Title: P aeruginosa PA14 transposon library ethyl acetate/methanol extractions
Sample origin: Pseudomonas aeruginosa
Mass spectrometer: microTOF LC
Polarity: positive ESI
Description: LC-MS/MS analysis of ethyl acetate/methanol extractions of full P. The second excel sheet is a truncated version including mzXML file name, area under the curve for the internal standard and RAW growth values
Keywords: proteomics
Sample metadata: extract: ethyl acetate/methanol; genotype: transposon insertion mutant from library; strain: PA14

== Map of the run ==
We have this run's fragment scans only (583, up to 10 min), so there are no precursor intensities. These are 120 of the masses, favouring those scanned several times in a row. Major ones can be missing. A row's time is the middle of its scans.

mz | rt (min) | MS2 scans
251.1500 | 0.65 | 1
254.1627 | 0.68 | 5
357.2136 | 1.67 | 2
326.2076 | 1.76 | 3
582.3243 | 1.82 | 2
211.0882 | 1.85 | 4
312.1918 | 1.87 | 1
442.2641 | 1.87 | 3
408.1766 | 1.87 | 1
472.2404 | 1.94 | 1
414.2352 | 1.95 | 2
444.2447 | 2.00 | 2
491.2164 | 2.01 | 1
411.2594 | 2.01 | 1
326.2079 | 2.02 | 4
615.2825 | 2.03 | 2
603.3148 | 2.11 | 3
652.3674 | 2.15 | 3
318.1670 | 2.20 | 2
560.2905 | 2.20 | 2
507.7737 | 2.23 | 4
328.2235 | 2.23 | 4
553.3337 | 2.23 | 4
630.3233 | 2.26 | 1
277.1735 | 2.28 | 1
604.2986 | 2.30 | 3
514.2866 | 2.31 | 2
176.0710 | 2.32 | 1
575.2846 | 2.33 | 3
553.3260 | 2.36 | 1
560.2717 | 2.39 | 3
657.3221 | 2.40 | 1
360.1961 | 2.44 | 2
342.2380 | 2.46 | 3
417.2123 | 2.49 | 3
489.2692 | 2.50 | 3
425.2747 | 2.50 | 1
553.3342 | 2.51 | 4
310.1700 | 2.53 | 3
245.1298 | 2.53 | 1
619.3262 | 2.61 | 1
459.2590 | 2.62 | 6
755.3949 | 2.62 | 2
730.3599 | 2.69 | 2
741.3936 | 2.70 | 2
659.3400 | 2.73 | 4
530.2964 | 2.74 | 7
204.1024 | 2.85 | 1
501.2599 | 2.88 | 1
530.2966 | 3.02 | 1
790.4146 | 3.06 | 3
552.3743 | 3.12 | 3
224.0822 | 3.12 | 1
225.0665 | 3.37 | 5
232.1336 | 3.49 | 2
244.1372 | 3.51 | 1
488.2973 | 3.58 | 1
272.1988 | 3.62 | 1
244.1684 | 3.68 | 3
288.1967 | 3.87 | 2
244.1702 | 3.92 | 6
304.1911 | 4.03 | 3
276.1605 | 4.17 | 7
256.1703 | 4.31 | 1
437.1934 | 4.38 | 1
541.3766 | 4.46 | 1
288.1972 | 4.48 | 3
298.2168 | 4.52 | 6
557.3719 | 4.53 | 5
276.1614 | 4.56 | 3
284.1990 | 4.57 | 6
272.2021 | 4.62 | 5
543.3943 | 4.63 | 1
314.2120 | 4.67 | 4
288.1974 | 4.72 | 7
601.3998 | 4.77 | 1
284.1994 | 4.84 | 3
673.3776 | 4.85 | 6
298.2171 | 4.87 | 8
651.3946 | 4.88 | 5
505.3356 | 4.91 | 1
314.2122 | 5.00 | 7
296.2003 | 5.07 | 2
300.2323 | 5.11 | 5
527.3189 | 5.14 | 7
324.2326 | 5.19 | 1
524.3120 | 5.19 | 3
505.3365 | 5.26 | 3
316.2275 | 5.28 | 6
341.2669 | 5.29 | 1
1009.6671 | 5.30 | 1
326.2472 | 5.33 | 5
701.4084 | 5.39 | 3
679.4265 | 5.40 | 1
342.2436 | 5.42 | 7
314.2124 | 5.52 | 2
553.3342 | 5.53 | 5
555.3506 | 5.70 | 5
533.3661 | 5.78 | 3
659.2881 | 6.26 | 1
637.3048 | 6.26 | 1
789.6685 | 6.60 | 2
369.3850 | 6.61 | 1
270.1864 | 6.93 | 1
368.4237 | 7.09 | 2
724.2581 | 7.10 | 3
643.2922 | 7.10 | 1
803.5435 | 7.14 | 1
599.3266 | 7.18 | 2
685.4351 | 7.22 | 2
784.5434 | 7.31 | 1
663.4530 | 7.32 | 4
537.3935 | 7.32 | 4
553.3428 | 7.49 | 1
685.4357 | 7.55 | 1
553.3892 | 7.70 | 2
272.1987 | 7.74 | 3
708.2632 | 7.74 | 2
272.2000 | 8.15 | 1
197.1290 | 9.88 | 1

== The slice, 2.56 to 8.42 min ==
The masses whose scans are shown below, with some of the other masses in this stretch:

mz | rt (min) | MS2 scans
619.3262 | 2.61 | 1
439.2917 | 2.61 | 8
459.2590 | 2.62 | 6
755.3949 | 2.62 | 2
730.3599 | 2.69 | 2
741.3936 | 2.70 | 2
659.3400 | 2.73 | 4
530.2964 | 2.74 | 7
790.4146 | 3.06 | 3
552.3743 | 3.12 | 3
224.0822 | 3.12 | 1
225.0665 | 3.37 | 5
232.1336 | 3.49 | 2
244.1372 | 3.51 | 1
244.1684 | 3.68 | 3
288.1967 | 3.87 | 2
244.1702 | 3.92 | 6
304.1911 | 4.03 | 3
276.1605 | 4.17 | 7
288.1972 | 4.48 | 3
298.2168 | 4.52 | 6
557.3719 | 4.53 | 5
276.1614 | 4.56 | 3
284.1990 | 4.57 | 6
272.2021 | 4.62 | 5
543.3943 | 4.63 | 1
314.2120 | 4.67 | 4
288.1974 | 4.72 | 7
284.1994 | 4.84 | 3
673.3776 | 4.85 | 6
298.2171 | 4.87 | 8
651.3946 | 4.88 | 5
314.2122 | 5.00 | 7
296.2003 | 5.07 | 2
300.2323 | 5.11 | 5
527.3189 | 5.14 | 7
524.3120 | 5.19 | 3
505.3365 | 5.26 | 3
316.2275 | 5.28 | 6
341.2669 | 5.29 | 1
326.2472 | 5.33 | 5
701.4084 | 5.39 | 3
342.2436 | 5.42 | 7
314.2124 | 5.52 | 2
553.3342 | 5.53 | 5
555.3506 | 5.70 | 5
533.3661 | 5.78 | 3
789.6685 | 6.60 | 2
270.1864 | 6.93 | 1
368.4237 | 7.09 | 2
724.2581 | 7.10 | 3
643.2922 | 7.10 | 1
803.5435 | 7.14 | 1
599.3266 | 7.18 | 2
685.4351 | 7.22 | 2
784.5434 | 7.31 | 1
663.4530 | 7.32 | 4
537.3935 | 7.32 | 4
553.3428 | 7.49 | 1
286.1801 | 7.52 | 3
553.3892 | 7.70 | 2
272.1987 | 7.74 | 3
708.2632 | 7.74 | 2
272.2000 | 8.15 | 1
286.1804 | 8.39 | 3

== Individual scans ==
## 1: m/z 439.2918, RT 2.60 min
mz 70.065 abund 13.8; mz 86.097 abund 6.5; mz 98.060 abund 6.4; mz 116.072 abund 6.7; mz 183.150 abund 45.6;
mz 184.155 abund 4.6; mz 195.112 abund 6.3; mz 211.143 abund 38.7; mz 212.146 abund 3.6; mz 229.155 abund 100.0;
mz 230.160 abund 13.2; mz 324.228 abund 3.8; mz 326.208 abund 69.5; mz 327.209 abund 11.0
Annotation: Ion C22H39N4O5+, likely [M+H]+ of C22H38N4O5; structure open. Class: Polypeptides.
Assigned peaks: m/z 70.065 C4H8N+; m/z 86.097 C5H12N+; m/z 98.060 C5H8NO+; m/z 116.072 C5H10NO2+; m/z 183.150 C10H19N2O+; m/z 195.112 C10H15N2O2+; m/z 211.143 C11H19N2O2+; m/z 229.155 C11H21N2O3+
Chance of each structure for C22H38N4O5 [M+H]+: CC(C)CC(N)C(=O)N1CCCC1C(=O)N1CCCC1C(=O)NC(CC(C)C)C(=O)O: 0.13; CCC(C)C(N)C(=O)N1CCCC1C(=O)N1CCCC1C(=O)NC(CC(C)C)C(=O)O (in silico): 0.06; CCC(C)C(N)C(=O)N1CCCC1C(=O)N1CCCC1C(=O)NC(C(=O)O)C(C)CC (in silico): 0.05; CCC(C)C(NC(=O)C1CCCN1C(=O)C1CCCN1C(=O)C(N)CC(C)C)C(=O)O (in silico): 0.04; none of these: 0.72

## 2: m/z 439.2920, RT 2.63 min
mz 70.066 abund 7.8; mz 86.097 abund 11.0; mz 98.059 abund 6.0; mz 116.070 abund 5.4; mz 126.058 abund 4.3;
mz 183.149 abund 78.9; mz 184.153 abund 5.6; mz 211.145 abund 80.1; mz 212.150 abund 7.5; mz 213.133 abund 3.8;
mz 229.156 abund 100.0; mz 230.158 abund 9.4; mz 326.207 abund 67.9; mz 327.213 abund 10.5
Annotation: Ion C22H39N4O5+, likely [M+H]+ of C22H38N4O5; structure open. Class: Polypeptides.
Assigned peaks: m/z 70.066 C4H8N+; m/z 86.097 C5H12N+; m/z 98.059 C5H8NO+; m/z 116.070 C5H10NO2+; m/z 183.149 C10H19N2O+; m/z 211.145 C11H19N2O2+; m/z 326.207 C16H28N3O4+
Chance of each structure for C22H38N4O5 [M+H]+: CC(C)CC(N)C(=O)N1CCCC1C(=O)N1CCCC1C(=O)NC(CC(C)C)C(=O)O: 0.09; CCC(C)C(N)C(=O)N1CCCC1C(=O)N1CCCC1C(=O)NC(CC(C)C)C(=O)O (in silico): 0.07; CCC(C)C(NC(=O)C1CCCN1C(=O)C1CCCN1C(=O)C(N)CC(C)C)C(=O)O (in silico): 0.04; CCC(C)C(N)C(=O)N1CCCC1C(=O)N1CCCC1C(=O)NC(C(=O)O)C(C)CC (in silico): 0.04; none of these: 0.76

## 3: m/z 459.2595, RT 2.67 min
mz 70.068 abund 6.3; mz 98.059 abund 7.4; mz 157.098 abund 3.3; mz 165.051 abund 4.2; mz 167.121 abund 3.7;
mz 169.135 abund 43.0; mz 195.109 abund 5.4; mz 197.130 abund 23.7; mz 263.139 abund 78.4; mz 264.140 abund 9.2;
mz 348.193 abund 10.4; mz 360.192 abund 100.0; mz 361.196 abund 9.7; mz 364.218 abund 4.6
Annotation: Ion C24H35N4O5+, likely [M+H]+ of C24H34N4O5; structure open. Class: Polypeptides.
Assigned peaks: m/z 98.059 C5H8NO+; m/z 165.051 C4H9N2O5+; m/z 169.135 C9H17N2O+; m/z 195.109 C5H15N4O4+; m/z 197.130 C10H17N2O2+; m/z 263.139 C14H19N2O3+; m/z 360.192 C19H26N3O4+ (loss of C5H9NO)
Chance of each structure for C24H34N4O5 [M+H]+: CC(C)C(N)C(=O)N1CCCC1C(=O)N1CCCC1C(=O)NC(Cc1ccccc1)C(=O)O (in silico): 0.23; none of these: 0.77

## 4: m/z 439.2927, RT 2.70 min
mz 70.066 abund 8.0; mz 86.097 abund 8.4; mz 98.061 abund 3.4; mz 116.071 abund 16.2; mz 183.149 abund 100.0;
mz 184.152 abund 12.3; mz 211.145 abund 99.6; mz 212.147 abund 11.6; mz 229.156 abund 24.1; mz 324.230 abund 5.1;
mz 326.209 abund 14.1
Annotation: Ion C22H39N4O5+, likely [M+H]+ of C22H38N4O5; structure open. Class: Polypeptides.
Assigned peaks: m/z 70.066 C4H8N+; m/z 86.097 C5H12N+; m/z 116.071 C5H10NO2+; m/z 183.149 C10H19N2O+; m/z 211.145 C11H19N2O2+; m/z 229.156 C11H21N2O3+; m/z 324.230 C17H30N3O3+
Chance of each structure for C22H38N4O5 [M+H]+: CC(C)CC(N)C(=O)N1CCCC1C(=O)NC(CC(C)C)C(=O)N1CCCC1C(=O)O (in silico): 0.07; CCC(C)C(N)C(=O)N1CCCC1C(=O)NC(CC(C)C)C(=O)N1CCCC1C(=O)O (in silico): 0.04; CCC(C)C(NC(=O)C1CCCN1C(=O)C(N)CC(C)C)C(=O)N1CCCC1C(=O)O (in silico): 0.03; none of these: 0.86

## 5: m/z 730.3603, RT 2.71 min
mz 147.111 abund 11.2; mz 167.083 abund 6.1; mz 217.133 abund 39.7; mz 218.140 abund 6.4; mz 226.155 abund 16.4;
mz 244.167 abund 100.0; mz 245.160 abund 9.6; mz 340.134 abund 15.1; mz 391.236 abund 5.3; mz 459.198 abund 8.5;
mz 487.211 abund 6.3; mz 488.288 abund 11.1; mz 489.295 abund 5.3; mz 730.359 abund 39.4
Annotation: Ion C35H52N7O8S+, likely [M+H]+ of C35H51N7O8S; structure open. Class: Polypeptides.
Assigned peaks: m/z 167.083 C8H11N2O2+; m/z 217.133 C13H17N2O+; m/z 226.155 C11H20N3O2+; m/z 244.167 C11H22N3O3+; m/z 730.359 precursor
Chance of each structure for C35H51N7O8S [M+H]+: CSCCC(NC(=O)C1CCC(=O)N1)C(=O)N1CCCC1C(=O)NC(Cc1ccccc1)C(=O)N1CCCC1C(=O)NC(CCCCN)C(=O)O (in silico): 0.22; none of these: 0.78

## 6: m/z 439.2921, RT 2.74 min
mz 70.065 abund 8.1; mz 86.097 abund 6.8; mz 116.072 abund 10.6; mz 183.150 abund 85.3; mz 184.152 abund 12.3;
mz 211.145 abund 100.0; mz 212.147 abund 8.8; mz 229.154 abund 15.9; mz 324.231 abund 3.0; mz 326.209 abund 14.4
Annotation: Ion C22H39N4O5+, likely [M+H]+ of C22H38N4O5; structure open.
Assigned peaks: m/z 70.065 C4H8N+; m/z 86.097 C5H12N+; m/z 116.072 C5H10NO2+; m/z 183.150 C10H19N2O+; m/z 211.145 C11H19N2O2+; m/z 229.154 C11H21N2O3+
Chance of each structure for C22H38N4O5 [M+H]+: CC(C)CC(N)C(=O)N1CCCC1C(=O)NC(CC(C)C)C(=O)N1CCCC1C(=O)O (in silico): 0.07; CCC(C)C(N)C(=O)N1CCCC1C(=O)NC(CC(C)C)C(=O)N1CCCC1C(=O)O (in silico): 0.04; CCC(C)C(NC(=O)C1CCCN1C(=O)C(N)CC(C)C)C(=O)N1CCCC1C(=O)O (in silico): 0.03; none of these: 0.86

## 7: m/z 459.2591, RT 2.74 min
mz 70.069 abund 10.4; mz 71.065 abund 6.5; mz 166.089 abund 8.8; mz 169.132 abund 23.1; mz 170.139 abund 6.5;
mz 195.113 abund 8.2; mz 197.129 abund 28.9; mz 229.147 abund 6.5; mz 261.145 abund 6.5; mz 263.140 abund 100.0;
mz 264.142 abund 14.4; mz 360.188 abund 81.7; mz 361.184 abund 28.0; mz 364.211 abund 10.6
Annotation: Ion C24H35N4O5+, likely [M+H]+ of C24H34N4O5; structure open. Class: Polypeptides.
Assigned peaks: m/z 169.132 C9H17N2O+; m/z 195.113 C10H15N2O2+; m/z 197.129 C10H17N2O2+; m/z 229.147 C13H17N4+; m/z 360.188 C19H26N3O4+ (loss of C5H9NO); m/z 361.184 C18H25N4O4+ (loss of C6H10O); m/z 364.211 C20H30NO5+ (loss of C4H5N3)
Chance of each structure for C24H34N4O5 [M+H]+: CC(C)C(N)C(=O)N1CCCC1C(=O)N1CCCC1C(=O)NC(Cc1ccccc1)C(=O)O (in silico): 0.23; none of these: 0.77

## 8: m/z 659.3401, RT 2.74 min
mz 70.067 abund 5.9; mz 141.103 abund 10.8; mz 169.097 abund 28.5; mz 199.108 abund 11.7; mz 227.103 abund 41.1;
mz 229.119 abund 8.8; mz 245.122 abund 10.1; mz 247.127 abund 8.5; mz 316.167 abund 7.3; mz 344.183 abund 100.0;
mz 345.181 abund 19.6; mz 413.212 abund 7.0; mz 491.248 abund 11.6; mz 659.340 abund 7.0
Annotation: Ion C32H47N6O9+, likely [M+H]+ of C32H46N6O9; structure open. Class: Carboxylic acids and derivatives.
Assigned peaks: m/z 70.067 C4H8N+; m/z 141.103 C7H13N2O+; m/z 169.097 C8H13N2O2+; m/z 199.108 C9H15N2O3+; m/z 659.340 precursor
Chance of each structure for C32H46N6O9 [M+H]+: CC(N)C(=O)N1CCCC1C(=O)NC(Cc1ccccc1)C(=O)N1CCCC1C(=O)NC(CCC(=O)O)C(=O)NC(C(=O)O)C(C)C (in silico): 0.23; none of these: 0.77

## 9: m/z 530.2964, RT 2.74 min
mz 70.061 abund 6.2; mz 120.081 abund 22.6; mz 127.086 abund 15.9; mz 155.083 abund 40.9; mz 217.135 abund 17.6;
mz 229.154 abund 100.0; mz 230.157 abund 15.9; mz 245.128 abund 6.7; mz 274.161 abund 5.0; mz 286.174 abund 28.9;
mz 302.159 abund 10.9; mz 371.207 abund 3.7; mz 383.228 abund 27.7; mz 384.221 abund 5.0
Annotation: Ion C27H40N5O6+, likely [M+H]+ of C27H39N5O6; structure open. Class: Polypeptides.
Assigned peaks: m/z 120.081 C8H10N+; m/z 127.086 C6H11N2O+; m/z 155.083 C7H11N2O2+; m/z 217.135 C13H17N2O+; m/z 229.154 C11H21N2O3+; m/z 245.128 C14H17N2O2+; m/z 274.161 C20H20N+; m/z 383.228 C18H31N4O5+
Chance of each structure for C27H39N5O6 [M+H]+: CCC(C)C(NC(=O)C1CCCN1C(=O)CNC(=O)C1CCCN1C(=O)C(N)Cc1ccccc1)C(=O)O: 0.38; CC(C)CC(NC(=O)C1CCCN1C(=O)CNC(=O)C1CCCN1C(=O)C(N)Cc1ccccc1)C(=O)O (in silico): 0.12; none of these: 0.50

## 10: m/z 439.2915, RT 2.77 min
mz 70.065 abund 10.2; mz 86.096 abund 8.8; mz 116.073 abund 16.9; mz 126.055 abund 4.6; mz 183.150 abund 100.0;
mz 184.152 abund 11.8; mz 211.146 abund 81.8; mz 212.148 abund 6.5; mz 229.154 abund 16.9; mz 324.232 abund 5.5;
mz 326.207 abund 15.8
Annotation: Ion C22H39N4O5+, likely [M+H]+ of C22H38N4O5; structure open. Class: Polypeptides.
Assigned peaks: m/z 70.065 C4H8N+; m/z 86.096 C5H12N+; m/z 126.055 C6H8NO2+; m/z 183.150 C10H19N2O+; m/z 229.154 C11H21N2O3+; m/z 326.207 C16H28N3O4+
Chance of each structure for C22H38N4O5 [M+H]+: CC(C)CC(N)C(=O)N1CCCC1C(=O)NC(CC(C)C)C(=O)N1CCCC1C(=O)O (in silico): 0.07; CCC(C)C(N)C(=O)N1CCCC1C(=O)NC(CC(C)C)C(=O)N1CCCC1C(=O)O (in silico): 0.04; CCC(C)C(NC(=O)C1CCCN1C(=O)C(N)CC(C)C)C(=O)N1CCCC1C(=O)O (in silico): 0.03; none of these: 0.86

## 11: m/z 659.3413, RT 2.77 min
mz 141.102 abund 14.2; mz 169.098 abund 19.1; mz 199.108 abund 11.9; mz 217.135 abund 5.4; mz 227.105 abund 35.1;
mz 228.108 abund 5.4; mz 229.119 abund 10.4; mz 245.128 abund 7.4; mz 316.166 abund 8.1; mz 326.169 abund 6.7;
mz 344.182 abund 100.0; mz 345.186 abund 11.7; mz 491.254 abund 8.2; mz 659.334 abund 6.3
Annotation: Ion C32H47N6O9+, likely [M+H]+ of C32H46N6O9; structure open. Class: Carboxylic acids and derivatives.
Assigned peaks: m/z 141.102 C7H13N2O+; m/z 169.098 C8H13N2O2+; m/z 199.108 C9H15N2O3+; m/z 217.135 C13H17N2O+; m/z 245.128 C14H17N2O2+; m/z 316.166 C17H22N3O3+; m/z 659.334 precursor
Chance of each structure for C32H46N6O9 [M+H]+: CC(N)C(=O)N1CCCC1C(=O)NC(Cc1ccccc1)C(=O)N1CCCC1C(=O)NC(CCC(=O)O)C(=O)NC(C(=O)O)C(C)C (in silico): 0.22; none of these: 0.78

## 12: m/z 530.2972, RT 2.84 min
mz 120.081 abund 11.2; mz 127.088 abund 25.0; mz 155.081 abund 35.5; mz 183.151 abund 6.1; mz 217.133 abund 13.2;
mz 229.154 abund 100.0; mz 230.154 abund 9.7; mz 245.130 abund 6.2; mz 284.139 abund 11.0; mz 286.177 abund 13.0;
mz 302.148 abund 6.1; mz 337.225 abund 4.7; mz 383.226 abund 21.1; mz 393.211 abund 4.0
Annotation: Ion C27H40N5O6+, likely [M+H]+ of C27H39N5O6; structure open. Class: Polypeptides.
Assigned peaks: m/z 120.081 C8H10N+; m/z 127.088 C6H11N2O+; m/z 155.081 C7H11N2O2+; m/z 183.151 C10H19N2O+; m/z 217.133 C13H17N2O+; m/z 229.154 C11H21N2O3+; m/z 230.154 C15H20NO+; m/z 284.139 C16H18N3O2+
Chance of each structure for C27H39N5O6 [M+H]+: CCC(C)C(NC(=O)C1CCCN1C(=O)C(Cc1ccccc1)NC(=O)C1CCCN1C(=O)CN)C(=O)O: 0.49; CC(C)CC(NC(=O)C1CCCN1C(=O)C(Cc1ccccc1)NC(=O)C1CCCN1C(=O)CN)C(=O)O: 0.21; none of these: 0.30

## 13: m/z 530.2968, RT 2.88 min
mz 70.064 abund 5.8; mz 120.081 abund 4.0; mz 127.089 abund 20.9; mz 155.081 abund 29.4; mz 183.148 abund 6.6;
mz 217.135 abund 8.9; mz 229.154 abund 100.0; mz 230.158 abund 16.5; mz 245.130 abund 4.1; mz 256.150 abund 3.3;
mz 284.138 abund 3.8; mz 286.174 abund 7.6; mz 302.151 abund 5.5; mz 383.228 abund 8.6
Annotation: Ion C27H40N5O6+, likely [M+H]+ of C27H39N5O6; structure open. Class: Polypeptides.
Assigned peaks: m/z 70.064 C4H8N+; m/z 120.081 C8H10N+; m/z 155.081 C7H11N2O2+; m/z 183.148 C10H19N2O+; m/z 217.135 C13H17N2O+; m/z 229.154 C11H21N2O3+; m/z 302.151 C16H20N3O3+; m/z 383.228 C18H31N4O5+
Chance of each structure for C27H39N5O6 [M+H]+: CCC(C)C(NC(=O)C1CCCN1C(=O)C(Cc1ccccc1)NC(=O)C1CCCN1C(=O)CN)C(=O)O: 0.49; CC(C)CC(NC(=O)C1CCCN1C(=O)C(Cc1ccccc1)NC(=O)C1CCCN1C(=O)CN)C(=O)O: 0.21; none of these: 0.30

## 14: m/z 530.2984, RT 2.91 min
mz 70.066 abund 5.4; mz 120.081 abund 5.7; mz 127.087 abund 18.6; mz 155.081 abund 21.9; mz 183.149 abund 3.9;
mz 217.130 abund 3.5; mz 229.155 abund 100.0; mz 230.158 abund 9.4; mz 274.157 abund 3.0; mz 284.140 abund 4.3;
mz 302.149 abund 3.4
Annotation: Ion C27H40N5O6+, likely [M+H]+ of C27H39N5O6; structure open. Class: Polypeptides.
Assigned peaks: m/z 70.066 C4H8N+; m/z 120.081 C8H10N+; m/z 127.087 C6H11N2O+; m/z 155.081 C7H11N2O2+; m/z 229.155 C11H21N2O3+; m/z 284.140 C16H18N3O2+
Chance of each structure for C27H39N5O6 [M+H]+: CCC(C)C(NC(=O)C1CCCN1C(=O)C(Cc1ccccc1)NC(=O)C1CCCN1C(=O)CN)C(=O)O: 0.49; CC(C)CC(NC(=O)C1CCCN1C(=O)C(Cc1ccccc1)NC(=O)C1CCCN1C(=O)CN)C(=O)O: 0.21; none of these: 0.30

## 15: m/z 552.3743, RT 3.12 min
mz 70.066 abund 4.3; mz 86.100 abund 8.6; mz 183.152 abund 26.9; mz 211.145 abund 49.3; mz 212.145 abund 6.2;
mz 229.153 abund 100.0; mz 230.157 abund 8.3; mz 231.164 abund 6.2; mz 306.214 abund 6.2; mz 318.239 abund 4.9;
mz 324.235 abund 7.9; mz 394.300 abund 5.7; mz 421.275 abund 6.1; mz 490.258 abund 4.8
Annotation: Ion C28H50N5O6+, likely [M+H]+ of C28H49N5O6; structure open.
Assigned peaks: m/z 70.066 C4H8N+; m/z 211.145 C11H19N2O2+; m/z 229.153 C11H21N2O3+; m/z 324.235 C15H34NO6+
Chance of each structure for C28H49N5O6 [M+H]+: CC(C)CC(N)C(=O)N1CCCC1C(=O)NC(CC(C)C)C(=O)N1CCCC1C(=O)NC(CC(C)C)C(=O)O: 0.17; CCC(C)C(N)C(=O)N1CCCC1C(=O)NC(C(=O)N1CCCC1C(=O)NC(C(=O)O)C(C)CC)C(C)CC (in silico): 0.16; none of these: 0.67

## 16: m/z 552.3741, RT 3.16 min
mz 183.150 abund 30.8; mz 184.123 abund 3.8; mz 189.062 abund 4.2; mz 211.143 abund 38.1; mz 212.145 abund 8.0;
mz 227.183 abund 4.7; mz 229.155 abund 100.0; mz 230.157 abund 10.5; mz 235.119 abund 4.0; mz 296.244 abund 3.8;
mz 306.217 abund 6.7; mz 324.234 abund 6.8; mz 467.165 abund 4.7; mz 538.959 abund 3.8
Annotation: Ion C28H50N5O6+, likely [M+H]+ of C28H49N5O6; structure open.
Assigned peaks: m/z 183.150 C10H19N2O+; m/z 189.062 C5H9N4O4+; m/z 229.155 C11H21N2O3+; m/z 306.217 C17H28N3O2+
Chance of each structure for C28H49N5O6 [M+H]+: CC(C)CC(N)C(=O)N1CCCC1C(=O)NC(CC(C)C)C(=O)N1CCCC1C(=O)NC(CC(C)C)C(=O)O: 0.33; CCC(C)C(N)C(=O)N1CCCC1C(=O)NC(C(=O)N1CCCC1C(=O)NC(C(=O)O)C(C)CC)C(C)CC (in silico): 0.10; none of these: 0.57

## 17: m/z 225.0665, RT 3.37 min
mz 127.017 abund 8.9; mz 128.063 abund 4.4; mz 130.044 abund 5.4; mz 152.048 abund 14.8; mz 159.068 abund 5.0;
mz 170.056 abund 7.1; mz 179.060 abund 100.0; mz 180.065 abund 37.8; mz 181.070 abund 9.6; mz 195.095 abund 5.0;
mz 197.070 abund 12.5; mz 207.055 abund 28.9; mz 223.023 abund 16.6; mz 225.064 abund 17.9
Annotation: phenazine-1-carboxylic acid, O=C(O)c1cccc2nc3ccccc3nc12; C13H8N2O2, [M+H]+. No standard was run. Class: Diazanaphthalenes.
Assigned peaks: m/z 152.048 C11H6N+ (loss of C2H3NO2); m/z 179.060 C12H7N2+ (loss of CH2O2); m/z 197.070 C12H9N2O+ (loss of CO); m/z 207.055 C13H7N2O+ (loss of H2O); m/z 225.064 precursor
Chance of each structure for C13H8N2O2 [M+H]+: phenazine-1-carboxylic acid, O=C(O)c1cccc2nc3ccccc3nc12: 0.93; none of these: 0.07

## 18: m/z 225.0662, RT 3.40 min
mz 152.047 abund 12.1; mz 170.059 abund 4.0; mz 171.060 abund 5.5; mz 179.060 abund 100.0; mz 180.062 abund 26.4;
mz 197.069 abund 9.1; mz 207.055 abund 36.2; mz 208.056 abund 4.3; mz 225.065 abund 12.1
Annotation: phenazine-1-carboxylic acid, O=C(O)c1cccc2nc3ccccc3nc12; C13H8N2O2, [M+H]+. No standard was run. Class: Diazanaphthalenes.
Assigned peaks: m/z 170.059 C11H8NO+ (loss of C2HNO); m/z 179.060 C12H7N2+ (loss of CH2O2); m/z 197.069 C12H9N2O+ (loss of CO); m/z 207.055 C13H7N2O+ (loss of H2O); m/z 225.065 precursor
Chance of each structure for C13H8N2O2 [M+H]+: phenazine-1-carboxylic acid, O=C(O)c1cccc2nc3ccccc3nc12: 0.94; none of these: 0.06

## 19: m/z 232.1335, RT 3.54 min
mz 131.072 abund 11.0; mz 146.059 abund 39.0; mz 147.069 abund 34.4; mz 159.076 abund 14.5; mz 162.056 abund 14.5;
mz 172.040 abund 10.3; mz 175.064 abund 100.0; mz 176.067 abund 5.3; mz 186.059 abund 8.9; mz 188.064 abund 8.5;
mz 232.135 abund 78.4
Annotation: Ion C14H18NO2+, likely [M+H]+ of C14H17NO2; structure open. Class: Quinolines and derivatives.
Assigned peaks: m/z 146.059 C9H8NO+ (loss of C5H10O); m/z 162.056 C9H8NO2+ (loss of C5H10); m/z 232.135 precursor
Chance of each structure for C14H17NO2 [M+H]+: 3-hydroxy-2-pentyl-1H-quinolin-4-one, CCCCCc1nc2ccccc2c(O)c1O (in silico): 0.09; CCCCCc1cc(=O)c2cc(O)ccc2[nH]1 (in silico): 0.03; none of these: 0.88

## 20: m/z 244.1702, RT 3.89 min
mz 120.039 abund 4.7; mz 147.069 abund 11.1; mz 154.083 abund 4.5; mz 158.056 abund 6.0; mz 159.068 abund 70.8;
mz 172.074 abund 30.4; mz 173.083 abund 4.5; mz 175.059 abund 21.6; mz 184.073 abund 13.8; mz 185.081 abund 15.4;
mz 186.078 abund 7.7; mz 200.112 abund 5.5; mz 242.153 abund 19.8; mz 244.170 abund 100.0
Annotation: HHQ, CCCCCCCc1cc(=O)c2ccccc2[nH]1; C16H21NO, [M+H]+. No standard was run.
Assigned peaks: m/z 172.074 C11H10NO+ (*CCc1cc(=O)c2ccccc2[nH]1); m/z 244.170 precursor
Chance of each structure for C16H21NO [M+H]+: HHQ, CCCCCCCc1cc(=O)c2ccccc2[nH]1: 0.92; none of these: 0.08

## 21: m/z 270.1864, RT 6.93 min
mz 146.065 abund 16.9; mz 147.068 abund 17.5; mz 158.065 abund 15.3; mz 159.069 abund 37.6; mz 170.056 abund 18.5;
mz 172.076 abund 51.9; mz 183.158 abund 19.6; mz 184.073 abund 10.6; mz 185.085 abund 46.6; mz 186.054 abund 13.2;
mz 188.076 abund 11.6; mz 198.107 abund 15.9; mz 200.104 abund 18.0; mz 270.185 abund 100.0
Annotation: Best ion formula, uncertain: C18H24NO+. Class: Quinolines and derivatives.
Assigned peaks: m/z 172.076 C11H10NO+ (loss of C7H14); m/z 270.185 precursor
Chance of each structure for C18H23NO [M+H]+: 3-methyl-2-[(Z)-oct-1-enyl]-1H-quinolin-4-one, CCCCCCC=Cc1[nH]c2ccccc2c(=O)c1C: 0.05; 3-methyl-2-[(E)-oct-2-enyl]-1H-quinolin-4-one, CCCCCC=CCc1[nH]c2ccccc2c(=O)c1C: 0.05; none of these: 0.90

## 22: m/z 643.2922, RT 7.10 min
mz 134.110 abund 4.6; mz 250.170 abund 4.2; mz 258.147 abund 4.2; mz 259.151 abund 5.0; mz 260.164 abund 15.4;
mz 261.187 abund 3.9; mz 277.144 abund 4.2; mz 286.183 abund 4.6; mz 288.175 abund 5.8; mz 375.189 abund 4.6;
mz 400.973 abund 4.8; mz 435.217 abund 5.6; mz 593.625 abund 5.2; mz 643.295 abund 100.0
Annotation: Best ion formula, uncertain: C33H50NaO7P2+. This ion alone may not settle the call.

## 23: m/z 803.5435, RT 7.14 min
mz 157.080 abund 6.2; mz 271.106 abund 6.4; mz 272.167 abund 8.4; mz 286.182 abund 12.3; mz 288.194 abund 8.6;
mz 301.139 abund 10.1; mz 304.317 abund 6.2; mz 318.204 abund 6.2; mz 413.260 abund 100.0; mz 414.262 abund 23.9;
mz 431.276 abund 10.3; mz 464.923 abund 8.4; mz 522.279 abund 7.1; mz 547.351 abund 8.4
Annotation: Composition C48H76NaO8+; not identified further. Some main peaks are unassigned, so the spectrum may be mixed.

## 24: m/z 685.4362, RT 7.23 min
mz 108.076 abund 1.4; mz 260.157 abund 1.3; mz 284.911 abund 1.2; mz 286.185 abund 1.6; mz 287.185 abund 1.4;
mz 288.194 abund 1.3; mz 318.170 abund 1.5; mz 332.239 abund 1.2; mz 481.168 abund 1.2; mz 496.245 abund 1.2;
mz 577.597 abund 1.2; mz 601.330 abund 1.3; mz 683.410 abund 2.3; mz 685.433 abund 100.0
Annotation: Composition C42H63NaO4P+; not identified further. This ion alone may not settle the call.

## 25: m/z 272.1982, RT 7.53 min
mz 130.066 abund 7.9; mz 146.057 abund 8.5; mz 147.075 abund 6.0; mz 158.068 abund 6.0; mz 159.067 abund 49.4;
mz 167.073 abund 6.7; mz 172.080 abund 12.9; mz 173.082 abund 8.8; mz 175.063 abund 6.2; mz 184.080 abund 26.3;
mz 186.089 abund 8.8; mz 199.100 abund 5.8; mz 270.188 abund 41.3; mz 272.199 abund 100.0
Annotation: [M+H]+ of C18H25NO; probably 2-Nonylquinolin-4(1h)-One, CCCCCCCCCc1cc(=O)c2ccccc2[nH]1 or a near isomer.

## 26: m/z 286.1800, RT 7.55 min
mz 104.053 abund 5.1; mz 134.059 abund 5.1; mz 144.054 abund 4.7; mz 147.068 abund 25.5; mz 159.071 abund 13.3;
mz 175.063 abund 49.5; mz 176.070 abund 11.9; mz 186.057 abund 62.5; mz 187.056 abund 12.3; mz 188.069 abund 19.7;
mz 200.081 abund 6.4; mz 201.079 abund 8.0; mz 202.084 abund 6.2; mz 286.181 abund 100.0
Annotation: Probably not a sample metabolite as such: calcium adduct ion, CaC15H29NNa+.

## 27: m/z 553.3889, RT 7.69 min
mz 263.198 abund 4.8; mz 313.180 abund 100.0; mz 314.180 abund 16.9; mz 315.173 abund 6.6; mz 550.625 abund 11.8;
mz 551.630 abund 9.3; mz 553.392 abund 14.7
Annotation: Best ion formula, uncertain: C30H58NaO5S+.
Chance of each structure for C30H58O5S [M+Na]+: Didodecyl 3,3'-sulphinylbispropionate, CCCCCCCCCCCCOC(=O)CC[S+]([O-])CCC(=O)OCCCCCCCCCCCC: 0.37; none of these: 0.63

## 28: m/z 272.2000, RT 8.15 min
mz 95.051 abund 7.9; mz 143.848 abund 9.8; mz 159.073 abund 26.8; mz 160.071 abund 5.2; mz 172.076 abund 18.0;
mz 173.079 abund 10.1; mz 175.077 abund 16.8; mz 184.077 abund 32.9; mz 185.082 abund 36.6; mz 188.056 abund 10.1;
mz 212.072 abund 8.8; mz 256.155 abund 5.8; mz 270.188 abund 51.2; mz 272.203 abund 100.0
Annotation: Best ion formula, uncertain: C18H26NO+. This scan alone may not settle the call.

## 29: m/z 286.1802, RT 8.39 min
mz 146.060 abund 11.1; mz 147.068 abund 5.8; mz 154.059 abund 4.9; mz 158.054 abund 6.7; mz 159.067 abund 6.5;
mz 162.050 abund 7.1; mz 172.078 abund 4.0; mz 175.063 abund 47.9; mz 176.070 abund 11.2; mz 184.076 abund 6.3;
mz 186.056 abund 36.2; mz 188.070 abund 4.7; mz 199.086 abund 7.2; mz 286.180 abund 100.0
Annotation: Ion C18H24NO2+, likely [M+H]+ of C18H23NO2; structure open.
Assigned peaks: m/z 146.060 C9H8NO+; m/z 176.070 C10H10NO2+; m/z 184.076 C12H10NO+; m/z 186.056 C11H8NO2+; m/z 188.070 C11H10NO2+ (loss of C7H14); m/z 286.180 precursor
Chance of each structure for C18H23NO2 [M+H]+: 1-hydroxy-2-(non-1-en-1-yl)quinolin-4-one, CCCCCCCC=Cc1cc(=O)c2ccccc2n1O: 0.31; 1-hydroxy-2-[(E)-non-2-enyl]quinolin-4-one, CCCCCCC=CCc1cc(=O)c2ccccc2n1O: 0.12; 3-(3-cyclohexylpropyl)-4-hydroxy-1H-quinolin-2-one, O=c1[nH]c2ccccc2c(O)c1CCCC1CCCCC1: 0.06; none of these: 0.51

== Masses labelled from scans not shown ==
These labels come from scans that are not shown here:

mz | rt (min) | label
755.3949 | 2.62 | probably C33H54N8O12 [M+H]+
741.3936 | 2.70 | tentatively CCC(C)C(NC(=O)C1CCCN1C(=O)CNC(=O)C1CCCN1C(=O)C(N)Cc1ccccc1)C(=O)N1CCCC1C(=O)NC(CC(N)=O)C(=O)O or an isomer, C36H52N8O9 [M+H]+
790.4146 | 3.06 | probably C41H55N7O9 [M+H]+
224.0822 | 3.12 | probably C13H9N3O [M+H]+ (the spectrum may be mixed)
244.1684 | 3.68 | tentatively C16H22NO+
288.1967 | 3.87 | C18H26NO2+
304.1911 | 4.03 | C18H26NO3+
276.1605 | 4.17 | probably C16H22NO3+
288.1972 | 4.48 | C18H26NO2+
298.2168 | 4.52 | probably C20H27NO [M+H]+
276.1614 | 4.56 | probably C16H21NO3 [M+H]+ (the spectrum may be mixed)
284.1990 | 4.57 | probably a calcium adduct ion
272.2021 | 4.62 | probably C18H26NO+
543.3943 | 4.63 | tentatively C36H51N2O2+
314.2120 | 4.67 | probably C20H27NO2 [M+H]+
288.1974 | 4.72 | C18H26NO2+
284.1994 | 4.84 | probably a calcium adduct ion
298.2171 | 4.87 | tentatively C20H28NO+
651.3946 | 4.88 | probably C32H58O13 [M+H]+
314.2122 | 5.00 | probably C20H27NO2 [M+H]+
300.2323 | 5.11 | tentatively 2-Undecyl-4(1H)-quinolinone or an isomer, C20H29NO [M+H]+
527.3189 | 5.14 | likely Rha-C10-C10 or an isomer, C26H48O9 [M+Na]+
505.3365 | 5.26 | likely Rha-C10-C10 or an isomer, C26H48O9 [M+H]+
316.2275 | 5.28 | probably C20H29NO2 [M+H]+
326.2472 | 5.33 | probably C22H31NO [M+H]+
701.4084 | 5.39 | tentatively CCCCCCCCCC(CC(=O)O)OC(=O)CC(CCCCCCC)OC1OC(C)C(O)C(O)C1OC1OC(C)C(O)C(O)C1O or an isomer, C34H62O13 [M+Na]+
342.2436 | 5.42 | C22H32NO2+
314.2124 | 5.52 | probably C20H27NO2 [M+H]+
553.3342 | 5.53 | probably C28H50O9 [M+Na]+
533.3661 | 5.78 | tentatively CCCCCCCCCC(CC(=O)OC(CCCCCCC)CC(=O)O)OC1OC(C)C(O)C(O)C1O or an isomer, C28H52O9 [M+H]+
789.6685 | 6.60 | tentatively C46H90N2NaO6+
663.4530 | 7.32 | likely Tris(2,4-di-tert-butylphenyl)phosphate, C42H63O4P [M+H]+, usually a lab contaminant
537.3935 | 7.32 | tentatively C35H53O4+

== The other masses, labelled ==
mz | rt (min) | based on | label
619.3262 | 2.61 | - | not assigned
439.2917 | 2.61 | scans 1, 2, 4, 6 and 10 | probably C22H38N4O5 [M+H]+
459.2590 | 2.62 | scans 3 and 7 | probably C24H34N4O5 [M+H]+
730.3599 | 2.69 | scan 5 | probably C35H51N7O8S [M+H]+
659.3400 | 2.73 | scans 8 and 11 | probably C32H46N6O9 [M+H]+
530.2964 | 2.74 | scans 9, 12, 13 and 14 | probably C27H39N5O6 [M+H]+
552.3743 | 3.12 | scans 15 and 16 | probably C28H49N5O6 [M+H]+
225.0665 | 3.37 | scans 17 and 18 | phenazine-1-carboxylic acid, C13H8N2O2 [M+H]+
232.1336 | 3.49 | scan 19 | probably C14H17NO2 [M+H]+
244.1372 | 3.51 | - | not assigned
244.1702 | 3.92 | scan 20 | HHQ, C16H21NO [M+H]+
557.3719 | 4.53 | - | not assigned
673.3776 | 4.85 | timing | probably [M+Na]+ of the molecule that gives 651.3946 (C32H58O13)
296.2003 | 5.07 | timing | probably [M+H-H2O]+ of the molecule that gives 314.2122 (C20H27NO2)
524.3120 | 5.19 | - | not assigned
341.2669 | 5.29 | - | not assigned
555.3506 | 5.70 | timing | probably [M+Na]+ of the molecule that gives 533.3661 (C28H52O9)
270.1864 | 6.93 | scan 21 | tentatively C18H24NO+
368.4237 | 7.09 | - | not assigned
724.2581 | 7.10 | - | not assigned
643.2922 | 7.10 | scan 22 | tentatively C33H50NaO7P2+
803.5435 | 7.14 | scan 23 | probably C48H76NaO8+ (the spectrum may be mixed)
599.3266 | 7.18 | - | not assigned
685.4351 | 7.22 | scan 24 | probably C42H63NaO4P+
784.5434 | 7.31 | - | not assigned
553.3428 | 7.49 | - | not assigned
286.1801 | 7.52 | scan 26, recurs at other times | probably a calcium adduct ion (perhaps background, or a peak's tail)
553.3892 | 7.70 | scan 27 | tentatively C30H58NaO5S+
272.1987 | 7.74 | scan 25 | likely 2-Nonylquinolin-4(1h)-One or an isomer, C18H25NO [M+H]+
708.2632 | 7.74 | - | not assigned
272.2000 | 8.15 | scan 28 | tentatively C18H26NO+
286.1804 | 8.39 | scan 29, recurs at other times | probably C18H23NO2 [M+H]+ (perhaps background, or a peak's tail)

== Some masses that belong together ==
- At 4.88 min, 2 masses probably come from one molecule, C32H58O13: 651.3946 [M+H]+ and 673.3776 [M+Na]+.
- At 5.00 min, 2 masses probably come from one molecule, C20H27NO2: 314.2122 [M+H]+ and 296.2003 [M+H-H2O]+.
- At 5.78 min, 2 masses probably come from one molecule, tentatively CCCCCCCCCC(CC(=O)OC(CCCCCCC)CC(=O)O)OC1OC(C)C(O)C(O)C1O or an isomer (C28H52O9): 533.3661 [M+H]+ and 555.3506 [M+Na]+.